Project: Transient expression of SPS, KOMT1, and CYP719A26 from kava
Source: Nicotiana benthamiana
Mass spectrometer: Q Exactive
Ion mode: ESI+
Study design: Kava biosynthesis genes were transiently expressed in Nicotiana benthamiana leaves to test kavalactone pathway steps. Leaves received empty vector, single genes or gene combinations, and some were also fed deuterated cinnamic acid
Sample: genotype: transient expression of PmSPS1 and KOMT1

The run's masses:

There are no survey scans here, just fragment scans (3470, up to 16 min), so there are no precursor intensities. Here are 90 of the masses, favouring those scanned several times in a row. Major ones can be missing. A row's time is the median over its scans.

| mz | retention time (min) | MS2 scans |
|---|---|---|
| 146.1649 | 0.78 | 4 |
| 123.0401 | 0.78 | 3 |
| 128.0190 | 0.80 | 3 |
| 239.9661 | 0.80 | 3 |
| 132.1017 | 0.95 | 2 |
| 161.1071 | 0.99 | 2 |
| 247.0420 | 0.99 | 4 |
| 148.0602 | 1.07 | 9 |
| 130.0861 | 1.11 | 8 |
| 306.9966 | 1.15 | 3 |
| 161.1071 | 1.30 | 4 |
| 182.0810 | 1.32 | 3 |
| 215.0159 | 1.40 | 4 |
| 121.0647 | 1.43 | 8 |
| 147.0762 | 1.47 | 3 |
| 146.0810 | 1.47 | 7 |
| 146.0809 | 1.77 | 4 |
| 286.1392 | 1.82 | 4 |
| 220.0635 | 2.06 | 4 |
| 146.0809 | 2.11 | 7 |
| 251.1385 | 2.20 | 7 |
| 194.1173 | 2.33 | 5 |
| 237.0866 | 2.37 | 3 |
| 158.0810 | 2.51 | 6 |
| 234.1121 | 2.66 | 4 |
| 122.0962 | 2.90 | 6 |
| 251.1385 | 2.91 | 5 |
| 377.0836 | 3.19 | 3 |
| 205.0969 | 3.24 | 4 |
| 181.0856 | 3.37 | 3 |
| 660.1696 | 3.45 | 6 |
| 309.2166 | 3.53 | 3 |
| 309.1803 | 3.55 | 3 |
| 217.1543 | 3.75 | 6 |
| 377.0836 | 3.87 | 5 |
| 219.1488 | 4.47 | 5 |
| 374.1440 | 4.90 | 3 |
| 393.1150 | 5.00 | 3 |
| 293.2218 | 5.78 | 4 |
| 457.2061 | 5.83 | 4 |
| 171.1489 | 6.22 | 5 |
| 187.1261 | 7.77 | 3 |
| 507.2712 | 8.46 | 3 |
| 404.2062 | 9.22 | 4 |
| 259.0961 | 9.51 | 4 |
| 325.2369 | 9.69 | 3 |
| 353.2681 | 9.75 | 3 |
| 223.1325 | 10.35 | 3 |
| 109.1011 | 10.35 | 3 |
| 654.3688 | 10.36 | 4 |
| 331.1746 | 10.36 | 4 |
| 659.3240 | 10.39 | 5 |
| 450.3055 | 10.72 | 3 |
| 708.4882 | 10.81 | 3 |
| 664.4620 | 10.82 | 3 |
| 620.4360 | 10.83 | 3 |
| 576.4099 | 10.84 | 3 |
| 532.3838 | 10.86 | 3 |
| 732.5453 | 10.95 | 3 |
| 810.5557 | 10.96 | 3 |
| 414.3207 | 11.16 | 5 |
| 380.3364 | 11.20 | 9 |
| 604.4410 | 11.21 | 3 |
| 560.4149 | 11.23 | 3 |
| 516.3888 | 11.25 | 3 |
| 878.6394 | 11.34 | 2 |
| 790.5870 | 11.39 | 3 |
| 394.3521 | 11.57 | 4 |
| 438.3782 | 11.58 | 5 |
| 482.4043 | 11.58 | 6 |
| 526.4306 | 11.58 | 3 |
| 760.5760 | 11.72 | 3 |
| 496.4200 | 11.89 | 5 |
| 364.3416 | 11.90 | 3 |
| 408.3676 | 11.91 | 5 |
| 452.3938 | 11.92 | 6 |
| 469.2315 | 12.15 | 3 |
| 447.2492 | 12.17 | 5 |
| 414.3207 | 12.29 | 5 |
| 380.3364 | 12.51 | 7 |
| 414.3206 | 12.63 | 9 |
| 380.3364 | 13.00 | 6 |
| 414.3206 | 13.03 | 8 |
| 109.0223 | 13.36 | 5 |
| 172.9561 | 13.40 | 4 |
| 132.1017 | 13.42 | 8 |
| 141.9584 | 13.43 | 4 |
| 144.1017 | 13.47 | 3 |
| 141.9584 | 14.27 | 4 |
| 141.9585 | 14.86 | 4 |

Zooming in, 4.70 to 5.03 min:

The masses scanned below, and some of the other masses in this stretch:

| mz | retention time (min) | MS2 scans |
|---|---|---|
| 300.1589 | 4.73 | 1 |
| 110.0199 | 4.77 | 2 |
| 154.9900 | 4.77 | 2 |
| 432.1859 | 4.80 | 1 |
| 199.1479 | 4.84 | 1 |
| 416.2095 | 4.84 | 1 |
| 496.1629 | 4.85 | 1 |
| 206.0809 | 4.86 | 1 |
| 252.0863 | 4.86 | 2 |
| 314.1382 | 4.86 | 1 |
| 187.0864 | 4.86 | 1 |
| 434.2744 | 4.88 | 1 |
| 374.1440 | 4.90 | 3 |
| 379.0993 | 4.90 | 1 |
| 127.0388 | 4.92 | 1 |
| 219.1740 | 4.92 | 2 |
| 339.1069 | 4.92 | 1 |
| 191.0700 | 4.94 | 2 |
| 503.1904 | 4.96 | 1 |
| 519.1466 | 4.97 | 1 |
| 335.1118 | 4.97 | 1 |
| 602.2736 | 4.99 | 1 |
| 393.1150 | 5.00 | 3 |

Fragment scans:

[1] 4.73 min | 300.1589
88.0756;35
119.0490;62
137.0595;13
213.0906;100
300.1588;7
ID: C18H22NO3+; most likely C18H21NO3 as [M+H]+. No structure assigned.
Annotated peaks:
- 300.1588: precursor
- 213.0906: C14H13O2+
- 137.0595: C8H9O2+
- 119.0490: C8H7O+
- 88.0756: C4H10NO+

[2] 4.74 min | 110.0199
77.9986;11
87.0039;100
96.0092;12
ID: Likely inorganic or metal-containing ion.

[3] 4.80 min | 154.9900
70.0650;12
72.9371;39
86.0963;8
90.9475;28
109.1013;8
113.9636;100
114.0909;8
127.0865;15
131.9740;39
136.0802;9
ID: Reads as iron adduct ion (FeC4H7N2O+).

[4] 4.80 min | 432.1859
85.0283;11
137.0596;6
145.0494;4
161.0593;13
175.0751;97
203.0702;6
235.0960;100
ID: C19H30NO10+; most likely C19H26O10 as [M+NH4]+. No structure assigned.
Annotated peaks:
- 235.0960: C13H15O4+
- 203.0702: C12H11O3+
- 175.0751: C11H11O2+
- 161.0593: C10H9O2+
- 145.0494: C6H9O4+
- 137.0596: C8H9O2+
- 85.0283: C4H5O2+

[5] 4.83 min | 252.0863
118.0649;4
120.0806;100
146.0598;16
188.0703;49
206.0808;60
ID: Likely n-carboxyacetyl-d-phenylalanine, O=C(O)CC(=O)NC(Cc1ccccc1)C(=O)O (C12H13NO5, [M+H]+). Class: Carboxylic acids and derivatives.
Structure candidates for C12H13NO5 [M+H]+, most likely first:
- n-carboxyacetyl-d-phenylalanine, O=C(O)CC(=O)NC(Cc1ccccc1)C(=O)O (75%)
- none of these (25%)
Annotated peaks:
- 206.0808: C11H12NO3+
- 188.0703: C11H10NO2+
- 146.0598: C9H8NO+
- 120.0806: C8H10N+ phenylalanine immonium
- 118.0649: C8H8N+

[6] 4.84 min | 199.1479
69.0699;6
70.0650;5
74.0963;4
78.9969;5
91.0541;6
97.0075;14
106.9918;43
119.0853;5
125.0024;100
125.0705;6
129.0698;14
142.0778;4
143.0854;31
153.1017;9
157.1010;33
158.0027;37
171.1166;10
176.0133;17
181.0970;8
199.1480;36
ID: Ion formula C15H19+; adduct and structure open. This scan alone may not settle the call. Much of the strong signal is not assigned to this ion.

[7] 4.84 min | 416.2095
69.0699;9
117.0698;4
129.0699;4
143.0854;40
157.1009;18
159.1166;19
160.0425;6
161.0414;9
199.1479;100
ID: Ranked ion formulas (unconfirmed): C20H34NO6S+ 0.86. Under C20H34NO6S+: assigned product ions: 199.1479 C15H19+, 161.0414 C10H9S+, 160.0425 C6H10NO2S+, 159.1166 C12H15+, 157.1009 C12H13+, 143.0854 C11H11+, 129.0699 C10H9+, 117.0698 C9H9+, 69.0699 C5H9+.

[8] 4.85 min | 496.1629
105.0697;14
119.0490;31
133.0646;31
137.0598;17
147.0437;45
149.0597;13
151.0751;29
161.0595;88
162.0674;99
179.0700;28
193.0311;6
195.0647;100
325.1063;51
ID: Ranked ion formulas (unconfirmed): C23H30NO9S+ 0.79. Under C23H30NO9S+: assigned ions: 325.1063 C19H17O5+, 195.0647 C10H11O4+, 193.0311 C10H9O2S+, 179.0700 C10H11O3+, 161.0595 C10H9O2+, 151.0751 C9H11O2+, 149.0597 C9H9O2+, 147.0437 C9H7O2+, 137.0598 C8H9O2+, 133.0646 C9H9O+, 119.0490 C8H7O+, 105.0697 C8H9+.

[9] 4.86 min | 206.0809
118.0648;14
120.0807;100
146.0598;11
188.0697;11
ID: Ion formula C11H12NO3+; adduct and structure open. May be an in-source fragment.
Annotated peaks:
- 188.0697: C11H10NO2+
- 146.0598: C9H8NO+
- 120.0807: C8H10N+
- 118.0648: C8H8N+

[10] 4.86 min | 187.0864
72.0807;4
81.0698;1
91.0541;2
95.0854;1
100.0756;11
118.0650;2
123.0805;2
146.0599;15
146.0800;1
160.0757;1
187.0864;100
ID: Ion formula C11H11N2O+; adduct and structure open.
Annotated peaks:
- 187.0864: precursor
- 160.0757: C10H10NO+
- 146.0599: C9H8NO+
- 118.0650: C8H8N+
- 91.0541: C7H7+

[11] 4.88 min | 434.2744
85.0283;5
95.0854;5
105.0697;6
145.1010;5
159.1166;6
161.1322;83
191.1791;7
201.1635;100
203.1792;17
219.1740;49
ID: C21H40NO8+; most likely C21H36O8 as [M+NH4]+. No structure assigned. Class: Prenol lipids.
Annotated peaks:
- 219.1740: C15H23O+
- 203.1792: C15H23+
- 201.1635: C15H21+
- 191.1791: C14H23+
- 161.1322: C12H17+
- 159.1166: C12H15+
- 145.1010: C11H13+
- 105.0697: C8H9+
- 95.0854: C7H11+
- 85.0283: C4H5O2+

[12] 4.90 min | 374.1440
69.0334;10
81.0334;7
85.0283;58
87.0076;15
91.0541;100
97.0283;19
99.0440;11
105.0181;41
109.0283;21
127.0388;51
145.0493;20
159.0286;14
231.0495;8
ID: [M+NH4]+ of C16H20O9; a weak lead is O=C(O)CC(=O)OCC1OC(OCc2ccccc2)C(O)C(O)C1O or something close to it. Class: Organooxygen compounds.
Annotated peaks:
- 231.0495: C9H11O7+
- 159.0286: C6H7O5+
- 145.0493: C6H9O4+
- 127.0388: C6H7O3+
- 109.0283: C6H5O2+
- 105.0181: C3H5O4+
- 99.0440: C5H7O2+
- 97.0283: C5H5O2+
- 91.0541: C7H7+
- 87.0076: C3H3O3+
- 85.0283: C4H5O2+
- 81.0334: C5H5O+
- 69.0334: C4H5O+

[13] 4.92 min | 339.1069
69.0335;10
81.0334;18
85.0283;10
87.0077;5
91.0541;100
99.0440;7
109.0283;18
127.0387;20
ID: Comes out with scan 12, and the two masses fit one molecule, C16H20O9, as [M+NH4]+ there and [M+H-H2O]+ here. So this ion is probably C16H19O8+.
Annotated peaks:
- 127.0387: C6H7O3+
- 109.0283: C6H5O2+
- 99.0440: C5H7O2+
- 91.0541: C7H7+
- 87.0077: C3H3O3+
- 85.0283: C4H5O2+
- 81.0334: C5H5O+
- 69.0335: C4H5O+

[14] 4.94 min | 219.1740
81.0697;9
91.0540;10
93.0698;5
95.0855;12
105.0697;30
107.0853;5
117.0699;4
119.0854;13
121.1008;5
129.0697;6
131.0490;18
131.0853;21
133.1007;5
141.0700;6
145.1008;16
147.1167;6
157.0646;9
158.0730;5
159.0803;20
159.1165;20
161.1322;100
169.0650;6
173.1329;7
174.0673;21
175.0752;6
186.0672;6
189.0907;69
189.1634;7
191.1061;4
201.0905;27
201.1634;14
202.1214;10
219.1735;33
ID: Ion formula C15H23O+; adduct and structure open.
Annotated peaks:
- 219.1735: precursor
- 201.1634: C15H21+
- 189.1634: C14H21+
- 173.1329: C13H17+
- 161.1322: C12H17+
- 159.1165: C12H15+
- 147.1167: C11H15+
- 145.1008: C11H13+
- 133.1007: C10H13+
- 131.0853: C10H11+
- 121.1008: C9H13+
- 119.0854: C9H11+
- 117.0699: C9H9+
- 107.0853: C8H11+
- 105.0697: C8H9+
- 95.0855: C7H11+
- 93.0698: C7H9+
- 91.0540: C7H7+
- 81.0697: C6H9+

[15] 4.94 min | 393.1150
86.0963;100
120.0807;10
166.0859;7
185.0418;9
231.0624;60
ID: Losses from the precursor: C6H10O5 to 231.0624. Low-mass fragments fit 166.0859 C9H12NO2+, 120.0807 C8H10N+, 86.0963 C5H12N+.

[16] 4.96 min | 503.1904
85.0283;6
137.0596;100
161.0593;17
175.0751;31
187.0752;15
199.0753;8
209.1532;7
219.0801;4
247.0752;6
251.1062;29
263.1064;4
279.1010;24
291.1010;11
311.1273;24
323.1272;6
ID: Ion formula C26H31O10+; adduct and structure open.
Annotated peaks:
- 323.1272: C20H19O4+
- 311.1273: C19H19O4+
- 291.1010: C19H15O3+
- 279.1010: C18H15O3+
- 263.1064: C18H15O2+
- 251.1062: C17H15O2+
- 247.0752: C17H11O2+
- 219.0801: C16H11O+
- 209.1532: C13H21O2+
- 199.0753: C13H11O2+
- 187.0752: C12H11O2+
- 175.0751: C11H11O2+
- 161.0593: C10H9O2+
- 137.0596: C8H9O2+
- 85.0283: C4H5O2+

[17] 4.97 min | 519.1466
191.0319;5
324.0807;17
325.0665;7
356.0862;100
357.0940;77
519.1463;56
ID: C23H28NaO12+; most likely C23H28O12 as [M+Na]+. No structure assigned.
Annotated peaks:
- 519.1463: precursor
- 357.0940: C17H18NaO7+
- 356.0862: C17H17NaO7+•
- 324.0807: C13H17NaO8+•
- 191.0319: C8H8NaO4+

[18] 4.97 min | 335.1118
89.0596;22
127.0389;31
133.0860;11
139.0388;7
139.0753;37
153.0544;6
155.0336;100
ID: C17H19O7+; most likely C17H18O7 as [M+H]+. No structure assigned.
Annotated peaks:
- 155.0336: C7H7O4+
- 153.0544: C8H9O3+
- 139.0753: C8H11O2+
- 139.0388: C7H7O3+
- 133.0860: C6H13O3+
- 127.0389: C6H7O3+
- 89.0596: C4H9O2+

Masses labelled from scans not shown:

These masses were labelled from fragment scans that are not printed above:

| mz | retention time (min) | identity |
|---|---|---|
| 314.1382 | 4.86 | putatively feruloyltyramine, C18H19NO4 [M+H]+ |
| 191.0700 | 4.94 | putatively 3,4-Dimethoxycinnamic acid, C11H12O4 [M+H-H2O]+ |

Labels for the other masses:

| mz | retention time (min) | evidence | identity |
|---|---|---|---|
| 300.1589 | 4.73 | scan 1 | probably C18H21NO3 [M+H]+ |
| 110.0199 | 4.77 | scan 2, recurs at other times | probably an inorganic or metal-containing ion (perhaps background, or a peak's tail) |
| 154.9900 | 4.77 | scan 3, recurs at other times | probably an iron adduct ion (perhaps background, or a peak's tail) |
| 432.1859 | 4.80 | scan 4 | probably C19H26O10 [M+NH4]+ |
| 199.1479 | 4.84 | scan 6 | probably C15H19+ (the spectrum may be mixed) |
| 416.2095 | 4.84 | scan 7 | unknown |
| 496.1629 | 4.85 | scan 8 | unknown |
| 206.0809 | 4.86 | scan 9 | C11H12NO3+ |
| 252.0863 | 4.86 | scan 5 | likely n-carboxyacetyl-d-phenylalanine, C12H13NO5 [M+H]+ |
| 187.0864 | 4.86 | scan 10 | C11H11N2O+ |
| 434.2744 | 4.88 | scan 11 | probably C21H36O8 [M+NH4]+ |
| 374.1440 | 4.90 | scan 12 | tentatively O=C(O)CC(=O)OCC1OC(OCc2ccccc2)C(O)C(O)C1O or an isomer, C16H20O9 [M+NH4]+ |
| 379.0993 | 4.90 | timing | probably [M+Na]+ of the molecule that gives 374.1440 (tentatively O=C(O)CC(=O)OCC1OC(OCc2ccccc2)C(O)C(O)C1O or an isomer) |
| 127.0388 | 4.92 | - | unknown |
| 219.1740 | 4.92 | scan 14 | C15H23O+ |
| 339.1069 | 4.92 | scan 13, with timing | probably [M+H-H2O]+ of the molecule that gives 374.1440 (tentatively O=C(O)CC(=O)OCC1OC(OCc2ccccc2)C(O)C(O)C1O or an isomer) |
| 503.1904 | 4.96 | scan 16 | C26H31O10+ |
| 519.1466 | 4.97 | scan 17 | probably C23H28O12 [M+Na]+ |
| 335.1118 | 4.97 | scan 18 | probably C17H18O7 [M+H]+ |
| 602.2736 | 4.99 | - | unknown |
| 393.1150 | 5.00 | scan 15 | unknown |

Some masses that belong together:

- At 4.90 min, 3 masses probably come from one molecule, tentatively O=C(O)CC(=O)OCC1OC(OCc2ccccc2)C(O)C(O)C1O or an isomer (C16H20O9): 374.1440 [M+NH4]+, 379.0993 [M+Na]+ and 339.1069 [M+H-H2O]+.